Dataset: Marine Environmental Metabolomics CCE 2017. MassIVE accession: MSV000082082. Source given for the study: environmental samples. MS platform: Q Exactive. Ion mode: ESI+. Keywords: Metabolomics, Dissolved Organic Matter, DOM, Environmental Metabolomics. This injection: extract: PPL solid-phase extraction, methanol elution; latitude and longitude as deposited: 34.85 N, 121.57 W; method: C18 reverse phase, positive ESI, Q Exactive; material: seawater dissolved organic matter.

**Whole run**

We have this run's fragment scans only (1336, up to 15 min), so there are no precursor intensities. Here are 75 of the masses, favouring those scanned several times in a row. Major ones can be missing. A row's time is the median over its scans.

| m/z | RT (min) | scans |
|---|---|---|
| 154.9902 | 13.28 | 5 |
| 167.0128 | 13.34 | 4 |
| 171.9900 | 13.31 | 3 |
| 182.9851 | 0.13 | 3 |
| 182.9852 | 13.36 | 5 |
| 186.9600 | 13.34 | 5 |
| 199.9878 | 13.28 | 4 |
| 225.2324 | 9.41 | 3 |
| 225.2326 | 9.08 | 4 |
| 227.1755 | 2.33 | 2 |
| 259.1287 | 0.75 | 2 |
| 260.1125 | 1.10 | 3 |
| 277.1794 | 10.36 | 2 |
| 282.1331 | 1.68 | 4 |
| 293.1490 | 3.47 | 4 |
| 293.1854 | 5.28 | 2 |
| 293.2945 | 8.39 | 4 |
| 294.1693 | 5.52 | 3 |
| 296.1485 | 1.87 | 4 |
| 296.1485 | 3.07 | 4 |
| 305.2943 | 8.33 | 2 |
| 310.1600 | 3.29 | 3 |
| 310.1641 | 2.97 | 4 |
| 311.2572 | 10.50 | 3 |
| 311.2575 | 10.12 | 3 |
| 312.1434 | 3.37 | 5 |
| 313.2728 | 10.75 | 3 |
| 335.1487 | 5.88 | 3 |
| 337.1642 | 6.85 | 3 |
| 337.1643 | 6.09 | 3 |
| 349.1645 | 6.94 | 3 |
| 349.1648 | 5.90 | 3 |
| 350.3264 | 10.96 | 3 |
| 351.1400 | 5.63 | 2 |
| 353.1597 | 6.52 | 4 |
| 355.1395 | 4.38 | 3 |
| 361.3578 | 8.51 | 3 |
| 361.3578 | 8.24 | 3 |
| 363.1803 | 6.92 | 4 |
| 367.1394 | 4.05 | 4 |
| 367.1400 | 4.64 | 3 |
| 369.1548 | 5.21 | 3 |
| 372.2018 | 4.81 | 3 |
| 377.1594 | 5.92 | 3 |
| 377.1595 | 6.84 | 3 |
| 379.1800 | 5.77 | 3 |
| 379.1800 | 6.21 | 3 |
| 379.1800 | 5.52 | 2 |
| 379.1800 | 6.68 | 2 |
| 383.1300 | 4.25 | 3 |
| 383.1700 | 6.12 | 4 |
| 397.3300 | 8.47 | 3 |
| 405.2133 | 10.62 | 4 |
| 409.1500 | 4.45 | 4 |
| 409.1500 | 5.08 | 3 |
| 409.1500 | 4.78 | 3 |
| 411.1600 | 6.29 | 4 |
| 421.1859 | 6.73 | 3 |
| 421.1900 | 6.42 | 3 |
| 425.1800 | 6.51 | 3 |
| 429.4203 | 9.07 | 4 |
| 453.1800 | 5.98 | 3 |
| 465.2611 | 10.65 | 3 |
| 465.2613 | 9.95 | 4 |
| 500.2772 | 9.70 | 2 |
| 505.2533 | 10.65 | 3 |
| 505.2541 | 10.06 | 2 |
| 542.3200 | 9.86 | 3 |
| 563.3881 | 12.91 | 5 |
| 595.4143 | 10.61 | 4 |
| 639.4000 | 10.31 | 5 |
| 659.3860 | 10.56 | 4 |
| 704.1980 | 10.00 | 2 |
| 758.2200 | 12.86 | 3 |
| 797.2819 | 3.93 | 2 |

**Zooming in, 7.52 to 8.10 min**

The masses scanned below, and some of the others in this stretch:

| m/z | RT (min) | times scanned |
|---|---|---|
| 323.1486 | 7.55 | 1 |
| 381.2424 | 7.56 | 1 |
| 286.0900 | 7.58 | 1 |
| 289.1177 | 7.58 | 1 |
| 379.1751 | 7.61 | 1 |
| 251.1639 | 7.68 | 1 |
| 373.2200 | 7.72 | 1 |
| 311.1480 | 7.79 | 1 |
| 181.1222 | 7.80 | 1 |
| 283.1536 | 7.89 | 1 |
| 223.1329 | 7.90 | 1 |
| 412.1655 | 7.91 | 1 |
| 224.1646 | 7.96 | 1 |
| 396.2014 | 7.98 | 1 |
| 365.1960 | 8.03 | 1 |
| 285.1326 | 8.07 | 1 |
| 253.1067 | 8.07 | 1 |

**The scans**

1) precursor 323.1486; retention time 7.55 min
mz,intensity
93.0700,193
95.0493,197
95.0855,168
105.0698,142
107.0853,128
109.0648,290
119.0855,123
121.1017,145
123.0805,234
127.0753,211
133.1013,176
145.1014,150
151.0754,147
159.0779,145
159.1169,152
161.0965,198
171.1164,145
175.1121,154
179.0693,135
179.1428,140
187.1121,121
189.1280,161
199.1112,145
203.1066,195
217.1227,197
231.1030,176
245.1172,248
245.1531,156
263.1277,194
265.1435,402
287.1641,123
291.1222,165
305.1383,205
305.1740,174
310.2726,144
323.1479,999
C17H23O6+; most likely C17H22O6 as [M+H]+. No structure assigned.
Fragment ions: 93.0700 = C7H9+; 95.0493 = C6H7O+; 95.0855 = C7H11+; 105.0698 = C8H9+; 107.0853 = C8H11+; 109.0648 = C7H9O+; 119.0855 = C9H11+; 121.1017 = C9H13+; 123.0805 = C8H11O+; 127.0753 = C7H11O2+ (loss of C10H12O4); 133.1013 = C10H13+ (loss of C7H10O6); 145.1014 = C11H13+ (loss of C6H10O6); 151.0754 = C9H11O2+ (loss of C8H12O4); 159.1169 = C12H15+ (loss of C5H8O6); 161.0965 = C11H13O+ (loss of C6H10O5); 171.1164 = C13H15+ (loss of C4H8O6); 175.1121 = C12H15O+ (loss of C5H8O5); 179.1428 = C12H19O+ (loss of C5H4O5); 187.1121 = C13H15O+ (loss of C4H8O5); 189.1280 = C13H17O+ (loss of C4H6O5); 199.1112 = C14H15O+ (loss of C3H8O5); 203.1066 = C13H15O2+ (loss of C4H8O4); 217.1227 = C14H17O2+ (loss of C3H6O4); 245.1172 = C15H17O3+ (loss of C2H6O3); 245.1531 = C16H21O2+ (loss of CH2O4); 263.1277 = C15H19O4+ (loss of C2H4O2); 265.1435 = C15H21O4+ (loss of C2H2O2); 291.1222 = C16H19O5+ (loss of CH4O); 305.1383 = C17H21O5+ (loss of H2O); 323.1479 = C17H23O6+ precursor

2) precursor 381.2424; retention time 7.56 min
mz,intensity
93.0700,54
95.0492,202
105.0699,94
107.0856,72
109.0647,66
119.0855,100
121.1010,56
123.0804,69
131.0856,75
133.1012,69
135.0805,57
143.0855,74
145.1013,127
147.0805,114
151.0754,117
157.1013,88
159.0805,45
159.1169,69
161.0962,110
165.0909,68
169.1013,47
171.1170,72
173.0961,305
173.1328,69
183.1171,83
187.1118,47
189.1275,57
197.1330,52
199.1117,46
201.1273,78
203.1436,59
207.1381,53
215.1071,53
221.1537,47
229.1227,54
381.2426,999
Ion formula C25H33O3+; adduct and structure open.
Fragment ions: 93.0700 = C7H9+; 95.0492 = C6H7O+; 105.0699 = C8H9+; 107.0856 = C8H11+; 109.0647 = C7H9O+; 119.0855 = C9H11+; 121.1010 = C9H13+; 123.0804 = C8H11O+; 131.0856 = C10H11+; 133.1012 = C10H13+; 135.0805 = C9H11O+; 143.0855 = C11H11+; 145.1013 = C11H13+; 147.0805 = C10H11O+; 151.0754 = C9H11O2+; 157.1013 = C12H13+; 159.0805 = C11H11O+; 159.1169 = C12H15+; 161.0962 = C11H13O+; 165.0909 = C10H13O2+; 169.1013 = C13H13+; 171.1170 = C13H15+; 173.0961 = C12H13O+; 173.1328 = C13H17+; 183.1171 = C14H15+ (loss of C11H18O3); 187.1118 = C13H15O+ (loss of C12H18O2); 189.1275 = C13H17O+ (loss of C12H16O2); 197.1330 = C15H17+ (loss of C10H16O3); 199.1117 = C14H15O+ (loss of C11H18O2); 201.1273 = C14H17O+ (loss of C11H16O2); 203.1436 = C14H19O+ (loss of C11H14O2); 207.1381 = C13H19O2+ (loss of C12H14O); 215.1071 = C14H15O2+ (loss of C11H18O); 221.1537 = C14H21O2+ (loss of C11H12O); 229.1227 = C15H17O2+ (loss of C10H16O); 381.2426 = C25H33O3+ precursor

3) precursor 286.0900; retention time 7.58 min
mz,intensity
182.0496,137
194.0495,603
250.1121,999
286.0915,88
C11H17ClN5S+; most likely C11H16ClN5S as [M+H]+. No structure assigned.
Fragment ions: 182.0496 = C6H8N5S+ (loss of C5H9Cl); 194.0495 = C7H8N5S+ (loss of C4H9Cl); 250.1121 = C11H16N5S+ (loss of HCl); 286.0915 = C11H17ClN5S+ precursor

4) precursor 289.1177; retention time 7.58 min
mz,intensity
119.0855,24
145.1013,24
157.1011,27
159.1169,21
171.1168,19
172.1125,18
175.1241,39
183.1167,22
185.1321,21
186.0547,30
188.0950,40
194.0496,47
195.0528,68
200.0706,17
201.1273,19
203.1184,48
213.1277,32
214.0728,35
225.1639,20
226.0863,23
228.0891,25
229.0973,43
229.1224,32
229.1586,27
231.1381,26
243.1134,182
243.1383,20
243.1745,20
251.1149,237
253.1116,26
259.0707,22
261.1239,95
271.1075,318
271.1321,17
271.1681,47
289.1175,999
C15H17N2O4+; most likely C15H16N2O4 as [M+H]+. No structure assigned.
Fragment ions: 119.0855 = C9H11+ (loss of C6H6N2O4); 145.1013 = C11H13+ (loss of C4H4N2O4); 157.1011 = C12H13+ (loss of C3H4N2O4); 159.1169 = C12H15+ (loss of C3H2N2O4); 171.1168 = C13H15+ (loss of C2H2N2O4); 172.1125 = C12H14N+ (loss of C3H3NO4); 183.1167 = C14H15+ (loss of CH2N2O4); 185.1321 = C14H17+ (loss of CN2O4); 186.0547 = C11H8NO2+ (loss of C4H9NO2); 188.0950 = C11H12N2O+•; 195.0528 = C9H9NO4+•; 200.0706 = C12H10NO2+ (loss of C3H7NO2); 201.1273 = C14H17O+ (loss of CN2O3); 203.1184 = C12H15N2O+ (loss of C3H2O3); 214.0728 = C12H10N2O2+•; 226.0863 = C14H12NO2+ (loss of CH5NO2); 229.0973 = C13H13N2O2+ (loss of C2H4O2); 243.1134 = C14H15N2O2+ (loss of CH2O2); 259.0707 = C13H11N2O4+ (loss of C2H6); 261.1239 = C14H17N2O3+ (loss of CO); 271.1075 = C15H15N2O3+ (loss of H2O); 289.1175 = C15H17N2O4+ precursor
Chance of each structure for C15H16N2O4 [M+H]+: Apaziquone, Cn1c(C=CCO)c(CO)c2c1C(=O)C=C(N1CC1)C2=O 0.34; other 0.66

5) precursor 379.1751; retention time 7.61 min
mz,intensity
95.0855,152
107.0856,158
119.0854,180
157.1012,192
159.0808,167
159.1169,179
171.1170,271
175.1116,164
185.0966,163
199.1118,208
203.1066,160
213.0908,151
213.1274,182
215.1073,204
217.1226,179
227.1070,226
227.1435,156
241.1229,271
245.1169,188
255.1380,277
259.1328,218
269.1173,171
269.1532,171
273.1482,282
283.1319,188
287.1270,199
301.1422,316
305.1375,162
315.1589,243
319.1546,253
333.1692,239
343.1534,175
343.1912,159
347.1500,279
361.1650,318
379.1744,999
C20H27O7+; most likely C20H26O7 as [M+H]+. No structure assigned.
Fragment ions: 95.0855 = C7H11+; 107.0856 = C8H11+; 119.0854 = C9H11+; 157.1012 = C12H13+; 159.0808 = C11H11O+; 159.1169 = C12H15+; 171.1170 = C13H15+; 175.1116 = C12H15O+; 185.0966 = C13H13O+ (loss of C7H14O6); 199.1118 = C14H15O+ (loss of C6H12O6); 203.1066 = C13H15O2+ (loss of C7H12O5); 213.0908 = C14H13O2+ (loss of C6H14O5); 213.1274 = C15H17O+ (loss of C5H10O6); 215.1073 = C14H15O2+ (loss of C6H12O5); 217.1226 = C14H17O2+ (loss of C6H10O5); 227.1070 = C15H15O2+ (loss of C5H12O5); 227.1435 = C16H19O+ (loss of C4H8O6); 241.1229 = C16H17O2+ (loss of C4H10O5); 245.1169 = C15H17O3+ (loss of C5H10O4); 255.1380 = C17H19O2+ (loss of C3H8O5); 259.1328 = C16H19O3+ (loss of C4H8O4); 269.1173 = C17H17O3+; 269.1532 = C18H21O2+ (loss of C2H6O5); 273.1482 = C17H21O3+ (loss of C3H6O4); 287.1270 = C17H19O4+ (loss of C3H8O3); 305.1375 = C17H21O5+ (loss of C3H6O2); 315.1589 = C19H23O4+ (loss of CH2O2 + H2O); 319.1546 = C18H23O5+ (loss of C2H4O2); 333.1692 = C19H25O5+ (loss of CH2O2); 343.1534 = C20H23O5+ (loss of 2 H2O); 347.1500 = C19H23O6+ (loss of CH4O); 361.1650 = C20H25O6+ (loss of H2O); 379.1744 = C20H27O7+ precursor

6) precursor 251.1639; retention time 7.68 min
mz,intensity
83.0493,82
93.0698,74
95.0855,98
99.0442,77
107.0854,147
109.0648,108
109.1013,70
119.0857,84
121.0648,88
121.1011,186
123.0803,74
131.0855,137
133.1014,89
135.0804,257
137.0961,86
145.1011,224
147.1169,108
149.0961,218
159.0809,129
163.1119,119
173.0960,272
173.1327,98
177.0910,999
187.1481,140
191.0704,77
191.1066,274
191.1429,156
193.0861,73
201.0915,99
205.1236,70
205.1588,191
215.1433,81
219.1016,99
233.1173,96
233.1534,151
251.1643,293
C15H23O3+; most likely C15H22O3 as [M+H]+. No structure assigned.
Fragment ions: 83.0493 = C5H7O+ (loss of C10H16O2); 93.0698 = C7H9+ (loss of C8H14O3); 95.0855 = C7H11+ (loss of C8H12O3); 99.0442 = C5H7O2+ (loss of C10H16O); 107.0854 = C8H11+ (loss of C7H12O3); 109.0648 = C7H9O+ (loss of C8H14O2); 109.1013 = C8H13+ (loss of C7H10O3); 119.0857 = C9H11+ (loss of C6H12O3); 121.0648 = C8H9O+ (loss of C7H14O2); 121.1011 = C9H13+ (loss of C6H10O3); 123.0803 = C8H11O+ (loss of C7H12O2); 131.0855 = C10H11+ (loss of C5H12O3); 133.1014 = C10H13+ (loss of C5H10O3); 135.0804 = C9H11O+ (loss of C6H12O2); 137.0961 = C9H13O+ (loss of C6H10O2); 145.1011 = C11H13+ (loss of C4H10O3); 147.1169 = C11H15+ (loss of C4H8O3); 149.0961 = C10H13O+ (loss of C5H10O2); 163.1119 = C11H15O+ (loss of C4H8O2); 173.0960 = C12H13O+; 173.1327 = C13H17+ (loss of C2H6O3); 177.0910 = C11H13O2+ (loss of C4H10O); 187.1481 = C14H19+ (loss of CH2O2 + H2O); 191.1066 = C12H15O2+ (loss of C3H8O); 191.1429 = C13H19O+ (loss of C2H4O2); 193.0861 = C11H13O3+ (loss of C4H10); 205.1588 = C14H21O+ (loss of CH2O2); 215.1433 = C15H19O+ (loss of 2 H2O); 233.1534 = C15H21O2+ (loss of H2O); 251.1643 = C15H23O3+ precursor

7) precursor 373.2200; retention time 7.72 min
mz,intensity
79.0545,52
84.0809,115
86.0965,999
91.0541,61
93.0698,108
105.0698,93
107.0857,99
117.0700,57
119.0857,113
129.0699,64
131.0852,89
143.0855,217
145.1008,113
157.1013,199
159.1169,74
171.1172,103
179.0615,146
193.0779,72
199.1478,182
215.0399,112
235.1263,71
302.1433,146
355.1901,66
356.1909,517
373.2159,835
Low-mass fragments fit 171.1172 C13H15+, 159.1169 C12H15+, 157.1013 C12H13+, 145.1008 C11H13+, 143.0855 C11H11+, 131.0852 C10H11+, 129.0699 C10H9+, 119.0857 C9H11+, 117.0700 C9H9+, 107.0857 C8H11+, 105.0698 C8H9+, 93.0698 C7H9+, 91.0541 C7H7+, 86.0965 C5H12N+, 84.0809 C5H10N+, 79.0545 C6H7+. Possible markers: 86.0965 (leucine or isoleucine immonium).

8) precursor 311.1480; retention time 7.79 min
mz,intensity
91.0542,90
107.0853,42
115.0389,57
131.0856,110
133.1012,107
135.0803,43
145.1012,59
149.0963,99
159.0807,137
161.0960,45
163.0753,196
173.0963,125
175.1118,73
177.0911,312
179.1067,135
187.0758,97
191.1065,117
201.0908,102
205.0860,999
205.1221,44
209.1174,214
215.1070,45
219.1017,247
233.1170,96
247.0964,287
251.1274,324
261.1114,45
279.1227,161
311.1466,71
C16H23O6+; most likely C16H22O6 as [M+H]+. No structure assigned.
Fragment ions: 91.0542 = C7H7+; 107.0853 = C8H11+; 115.0389 = C5H7O3+ (loss of C11H16O3); 131.0856 = C10H11+ (loss of C6H12O6); 133.1012 = C10H13+ (loss of C6H10O6); 135.0803 = C9H11O+ (loss of C7H12O5); 145.1012 = C11H13+ (loss of C5H10O6); 149.0963 = C10H13O+ (loss of C6H10O5); 159.0807 = C11H11O+ (loss of C5H12O5); 161.0960 = C11H13O+ (loss of C5H10O5); 163.0753 = C10H11O2+ (loss of C6H12O4); 173.0963 = C12H13O+ (loss of C4H10O5); 175.1118 = C12H15O+ (loss of C4H8O5); 177.0911 = C11H13O2+ (loss of C5H10O4); 179.1067 = C11H15O2+ (loss of C5H8O4); 191.1065 = C12H15O2+ (loss of C4H8O4); 201.0908 = C13H13O2+; 205.0860 = C12H13O3+ (loss of C4H10O3); 205.1221 = C13H17O2+ (loss of C3H6O4); 209.1174 = C12H17O3+ (loss of C4H6O3); 215.1070 = C14H15O2+; 219.1017 = C13H15O3+ (loss of C3H8O3); 233.1170 = C14H17O3+ (loss of C2H6O3); 247.0964 = C14H15O4+; 251.1274 = C14H19O4+ (loss of C2H4O2); 261.1114 = C15H17O4+; 279.1227 = C15H19O5+ (loss of CH4O); 311.1466 = C16H23O6+ precursor
Chance of each structure for C16H22O6 [M+H]+: COC(=O)CCc1oc(CCCC(C)=O)c(C)c1C(=O)OC 0.15; trimethyl 6,7-dimethylidenecyclooctane-1,1,4-tricarboxylate, C=C1CC(C(=O)OC)CCC(C(=O)OC)(C(=O)OC)CC1=C 0.03; other 0.82

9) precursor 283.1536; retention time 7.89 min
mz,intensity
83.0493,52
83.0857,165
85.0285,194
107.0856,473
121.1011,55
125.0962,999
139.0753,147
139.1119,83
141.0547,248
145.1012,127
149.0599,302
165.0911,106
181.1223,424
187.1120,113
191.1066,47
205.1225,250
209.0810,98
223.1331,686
C15H23O5+; most likely C15H22O5 as [M+H]+. No structure assigned.
Fragment ions: 83.0493 = C5H7O+; 83.0857 = C6H11+; 85.0285 = C4H5O2+ (loss of C11H18O3); 107.0856 = C8H11+ (loss of C7H12O5); 121.1011 = C9H13+ (loss of C6H10O5); 125.0962 = C8H13O+ (loss of C7H10O4); 139.0753 = C8H11O2+ (loss of C7H12O3); 139.1119 = C9H15O+ (loss of C6H8O4); 141.0547 = C7H9O3+ (loss of C8H14O2); 145.1012 = C11H13+ (loss of C4H10O5); 149.0599 = C9H9O2+ (loss of C6H14O3); 165.0911 = C10H13O2+ (loss of C5H10O3); 181.1223 = C11H17O2+ (loss of C4H6O3); 187.1120 = C13H15O+; 191.1066 = C12H15O2+ (loss of C3H8O3); 205.1225 = C13H17O2+ (loss of C2H6O3); 209.0810 = C11H13O4+ (loss of C4H10O); 223.1331 = C13H19O3+ (loss of C2H4O2)

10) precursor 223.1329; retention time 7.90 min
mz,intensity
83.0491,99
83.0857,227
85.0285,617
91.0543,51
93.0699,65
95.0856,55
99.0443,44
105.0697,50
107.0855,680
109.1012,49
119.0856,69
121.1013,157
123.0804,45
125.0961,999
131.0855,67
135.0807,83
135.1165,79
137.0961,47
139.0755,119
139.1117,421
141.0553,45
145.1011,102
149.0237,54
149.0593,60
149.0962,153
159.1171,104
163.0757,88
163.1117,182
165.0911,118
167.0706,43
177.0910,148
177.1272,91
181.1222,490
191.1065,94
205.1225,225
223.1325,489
Ion formula C13H19O3+; adduct and structure open.
Fragment ions: 83.0491 = C5H7O+ (loss of C8H12O2); 83.0857 = C6H11+ (loss of C7H8O3); 85.0285 = C4H5O2+ (loss of C9H14O); 91.0543 = C7H7+ (loss of C6H12O3); 93.0699 = C7H9+ (loss of C6H10O3); 95.0856 = C7H11+ (loss of C6H8O3); 99.0443 = C5H7O2+ (loss of C8H12O); 105.0697 = C8H9+ (loss of C5H10O3); 107.0855 = C8H11+ (loss of C5H8O3); 109.1012 = C8H13+ (loss of C5H6O3); 119.0856 = C9H11+ (loss of C4H8O3); 121.1013 = C9H13+ (loss of C4H6O3); 123.0804 = C8H11O+ (loss of C5H8O2); 125.0961 = C8H13O+ (loss of C5H6O2); 131.0855 = C10H11+ (loss of C3H8O3); 135.0807 = C9H11O+ (loss of C4H8O2); 135.1165 = C10H15+ (loss of C3H4O3); 137.0961 = C9H13O+ (loss of C4H6O2); 139.0755 = C8H11O2+ (loss of C5H8O); 139.1117 = C9H15O+ (loss of C4H4O2); 141.0553 = C7H9O3+ (loss of C6H10); 145.1011 = C11H13+ (loss of C2H6O3); 149.0593 = C9H9O2+ (loss of C4H10O); 149.0962 = C10H13O+ (loss of C3H6O2); 159.1171 = C12H15+ (loss of CH2O2 + H2O); 163.0757 = C10H11O2+ (loss of C3H8O); 163.1117 = C11H15O+ (loss of C2H4O2); 165.0911 = C10H13O2+ (loss of C3H6O); 167.0706 = C9H11O3+ (loss of C4H8); 177.0910 = C11H13O2+ (loss of C2H6O); 177.1272 = C12H17O+ (loss of CH2O2); 181.1222 = C11H17O2+ (loss of C2H2O); 191.1065 = C12H15O2+ (loss of CH4O); 205.1225 = C13H17O2+ (loss of H2O); 223.1325 = C13H19O3+ precursor

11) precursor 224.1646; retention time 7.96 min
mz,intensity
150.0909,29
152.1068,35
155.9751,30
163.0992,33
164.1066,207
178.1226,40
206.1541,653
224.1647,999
C13H22NO2+; most likely C13H21NO2 as [M+H]+. No structure assigned.
Fragment ions: 150.0909 = C9H12NO+ (loss of C4H10O); 152.1068 = C9H14NO+ (loss of C4H8O); 164.1066 = C10H14NO+ (loss of C3H8O); 178.1226 = C11H16NO+ (loss of C2H6O); 206.1541 = C13H20NO+ (loss of H2O); 224.1647 = C13H22NO2+ precursor

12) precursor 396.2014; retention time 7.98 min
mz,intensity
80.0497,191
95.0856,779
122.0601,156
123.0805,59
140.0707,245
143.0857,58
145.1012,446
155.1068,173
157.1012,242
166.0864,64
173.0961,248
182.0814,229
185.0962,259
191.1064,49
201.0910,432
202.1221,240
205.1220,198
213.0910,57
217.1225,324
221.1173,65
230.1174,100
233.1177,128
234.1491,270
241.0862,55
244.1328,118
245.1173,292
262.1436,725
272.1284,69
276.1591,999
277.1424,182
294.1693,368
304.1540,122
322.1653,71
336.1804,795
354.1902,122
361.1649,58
Ion formula C20H30NO7+; adduct and structure open. Class: Carboxylic acids and derivatives.
Fragment ions: 80.0497 = C5H6N+; 95.0856 = C7H11+; 122.0601 = C7H8NO+; 123.0805 = C8H11O+; 140.0707 = C7H10NO2+; 143.0857 = C11H11+; 145.1012 = C11H13+; 155.1068 = C9H15O2+; 157.1012 = C12H13+; 166.0864 = C9H12NO2+; 173.0961 = C12H13O+; 182.0814 = C9H12NO3+; 185.0962 = C13H13O+; 191.1064 = C12H15O2+; 201.0910 = C13H13O2+ (loss of C7H17NO5); 202.1221 = C13H16NO+ (loss of C7H14O6); 205.1220 = C13H17O2+ (loss of C7H13NO5); 213.0910 = C14H13O2+; 217.1225 = C14H17O2+ (loss of C6H13NO5); 221.1173 = C13H17O3+ (loss of C7H13NO4); 230.1174 = C14H16NO2+ (loss of C6H14O5); 233.1177 = C14H17O3+ (loss of C6H13NO4); 234.1491 = C14H20NO2+ (loss of C6H10O5); 244.1328 = C15H18NO2+ (loss of C5H12O5); 245.1173 = C15H17O3+ (loss of C5H13NO4); 262.1436 = C15H20NO3+ (loss of C5H10O4); 276.1591 = C16H22NO3+ (loss of C4H8O4); 294.1693 = C16H24NO4+ (loss of C4H6O3); 304.1540 = C17H22NO4+ (loss of C3H8O3); 322.1653 = C17H24NO5+ (loss of C3H6O2); 336.1804 = C18H26NO5+ (loss of C2H4O2); 354.1902 = C18H28NO6+ (loss of C2H2O); 361.1649 = C20H25O6+ (loss of H2O + NH3)

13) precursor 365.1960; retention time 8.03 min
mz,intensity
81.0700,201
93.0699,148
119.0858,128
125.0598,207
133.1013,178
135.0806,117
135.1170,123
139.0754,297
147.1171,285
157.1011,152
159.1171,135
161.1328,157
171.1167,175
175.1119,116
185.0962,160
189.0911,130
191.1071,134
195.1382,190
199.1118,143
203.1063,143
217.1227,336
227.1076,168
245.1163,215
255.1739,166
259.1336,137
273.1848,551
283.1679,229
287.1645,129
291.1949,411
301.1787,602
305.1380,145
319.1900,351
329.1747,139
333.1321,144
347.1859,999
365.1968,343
C20H29O6+; most likely C20H28O6 as [M+H]+. No structure assigned.
Fragment ions: 81.0700 = C6H9+; 93.0699 = C7H9+; 119.0858 = C9H11+; 125.0598 = C7H9O2+; 133.1013 = C10H13+; 135.0806 = C9H11O+; 135.1170 = C10H15+; 139.0754 = C8H11O2+; 147.1171 = C11H15+; 157.1011 = C12H13+; 159.1171 = C12H15+; 161.1328 = C12H17+; 171.1167 = C13H15+ (loss of C7H14O6); 175.1119 = C12H15O+ (loss of C8H14O5); 185.0962 = C13H13O+ (loss of C7H16O5); 189.0911 = C12H13O2+ (loss of C8H16O4); 191.1071 = C12H15O2+ (loss of C8H14O4); 195.1382 = C12H19O2+ (loss of C8H10O4); 199.1118 = C14H15O+ (loss of C6H14O5); 203.1063 = C13H15O2+ (loss of C7H14O4); 217.1227 = C14H17O2+ (loss of C6H12O4); 255.1739 = C18H23O+ (loss of C2H6O5); 259.1336 = C16H19O3+ (loss of C4H10O3); 273.1848 = C18H25O2+ (loss of C2H4O4); 287.1645 = C18H23O3+ (loss of C2H6O3); 291.1949 = C18H27O3+ (loss of C2H2O3); 305.1380 = C17H21O5+ (loss of C3H8O); 319.1900 = C19H27O4+ (loss of CH2O2); 329.1747 = C20H25O4+ (loss of 2 H2O); 347.1859 = C20H27O5+ (loss of H2O); 365.1968 = C20H29O6+ precursor

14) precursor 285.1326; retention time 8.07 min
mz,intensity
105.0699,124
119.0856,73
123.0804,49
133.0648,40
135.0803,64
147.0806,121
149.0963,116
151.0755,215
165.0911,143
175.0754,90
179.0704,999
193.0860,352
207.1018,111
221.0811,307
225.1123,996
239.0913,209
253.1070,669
C14H21O6+; most likely C14H20O6 as [M+H]+. No structure assigned.
Fragment ions: 105.0699 = C8H9+ (loss of C6H12O6); 119.0856 = C9H11+ (loss of C5H10O6); 123.0804 = C8H11O+ (loss of C6H10O5); 133.0648 = C9H9O+ (loss of C5H12O5); 135.0803 = C9H11O+ (loss of C5H10O5); 147.0806 = C10H11O+ (loss of C4H10O5); 149.0963 = C10H13O+ (loss of C4H8O5); 151.0755 = C9H11O2+ (loss of C5H10O4); 165.0911 = C10H13O2+ (loss of C4H8O4); 175.0754 = C11H11O2+; 179.0704 = C10H11O3+ (loss of C4H10O3); 193.0860 = C11H13O3+ (loss of C3H8O3); 207.1018 = C12H15O3+ (loss of C2H6O3); 221.0811 = C12H13O4+; 225.1123 = C12H17O4+ (loss of C2H4O2); 239.0913 = C12H15O5+ (loss of C2H6O); 253.1070 = C13H17O5+ (loss of CH4O)

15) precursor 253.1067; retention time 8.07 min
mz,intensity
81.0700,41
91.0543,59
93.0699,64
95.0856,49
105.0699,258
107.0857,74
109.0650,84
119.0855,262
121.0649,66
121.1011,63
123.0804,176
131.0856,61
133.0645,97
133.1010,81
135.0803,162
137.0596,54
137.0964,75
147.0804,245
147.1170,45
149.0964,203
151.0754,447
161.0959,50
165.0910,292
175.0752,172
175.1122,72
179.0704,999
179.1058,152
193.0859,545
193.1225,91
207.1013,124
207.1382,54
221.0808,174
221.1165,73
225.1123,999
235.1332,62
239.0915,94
Ion formula C13H17O5+; adduct and structure open.
Fragment ions: 81.0700 = C6H9+ (loss of C7H8O5); 91.0543 = C7H7+ (loss of C6H10O5); 93.0699 = C7H9+ (loss of C6H8O5); 95.0856 = C7H11+ (loss of C6H6O5); 105.0699 = C8H9+ (loss of C5H8O5); 107.0857 = C8H11+ (loss of C5H6O5); 109.0650 = C7H9O+ (loss of C6H8O4); 119.0855 = C9H11+ (loss of C4H6O5); 121.0649 = C8H9O+ (loss of C5H8O4); 121.1011 = C9H13+ (loss of C4H4O5); 123.0804 = C8H11O+ (loss of C5H6O4); 131.0856 = C10H11+ (loss of C3H6O5); 133.0645 = C9H9O+ (loss of C4H8O4); 133.1010 = C10H13+ (loss of C3H4O5); 135.0803 = C9H11O+ (loss of C4H6O4); 137.0596 = C8H9O2+ (loss of C5H8O3); 137.0964 = C9H13O+ (loss of C4H4O4); 147.0804 = C10H11O+ (loss of C3H6O4); 147.1170 = C11H15+ (loss of C2H2O5); 149.0964 = C10H13O+ (loss of C3H4O4); 151.0754 = C9H11O2+ (loss of C4H6O3); 161.0959 = C11H13O+ (loss of C2H4O4); 165.0910 = C10H13O2+ (loss of C3H4O3); 175.0752 = C11H11O2+ (loss of C2H6O3); 175.1122 = C12H15O+ (loss of CH2O4); 179.0704 = C10H11O3+ (loss of C3H6O2); 179.1058 = C11H15O2+ (loss of C2H2O3); 193.0859 = C11H13O3+ (loss of C2H4O2); 207.1013 = C12H15O3+ (loss of CH2O2); 221.0808 = C12H13O4+ (loss of CH4O); 225.1123 = C12H17O4+ (loss of CO); 239.0915 = C12H15O5+ (loss of CH2)

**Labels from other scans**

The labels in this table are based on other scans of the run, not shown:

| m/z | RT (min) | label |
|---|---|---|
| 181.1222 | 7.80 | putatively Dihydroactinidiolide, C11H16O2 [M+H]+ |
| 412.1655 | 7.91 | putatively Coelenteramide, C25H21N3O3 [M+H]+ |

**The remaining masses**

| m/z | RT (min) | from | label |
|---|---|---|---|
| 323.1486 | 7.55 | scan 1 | probably C17H22O6 [M+H]+ |
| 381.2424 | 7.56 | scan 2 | C25H33O3+ |
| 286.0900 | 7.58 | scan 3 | probably C11H16ClN5S [M+H]+ |
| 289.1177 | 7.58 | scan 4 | probably C15H16N2O4 [M+H]+ |
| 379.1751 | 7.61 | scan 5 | probably C20H26O7 [M+H]+ |
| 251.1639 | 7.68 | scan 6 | probably C15H22O3 [M+H]+ |
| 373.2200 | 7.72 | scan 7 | unknown |
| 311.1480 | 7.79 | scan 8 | probably C16H22O6 [M+H]+ |
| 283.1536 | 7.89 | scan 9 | probably C15H22O5 [M+H]+ |
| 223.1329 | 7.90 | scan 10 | C13H19O3+ |
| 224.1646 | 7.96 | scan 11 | probably C13H21NO2 [M+H]+ |
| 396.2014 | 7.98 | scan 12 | C20H30NO7+ |
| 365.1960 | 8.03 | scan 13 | probably C20H28O6 [M+H]+ |
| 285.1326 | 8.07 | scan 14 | probably C14H20O6 [M+H]+ |
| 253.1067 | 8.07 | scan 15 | C13H17O5+ |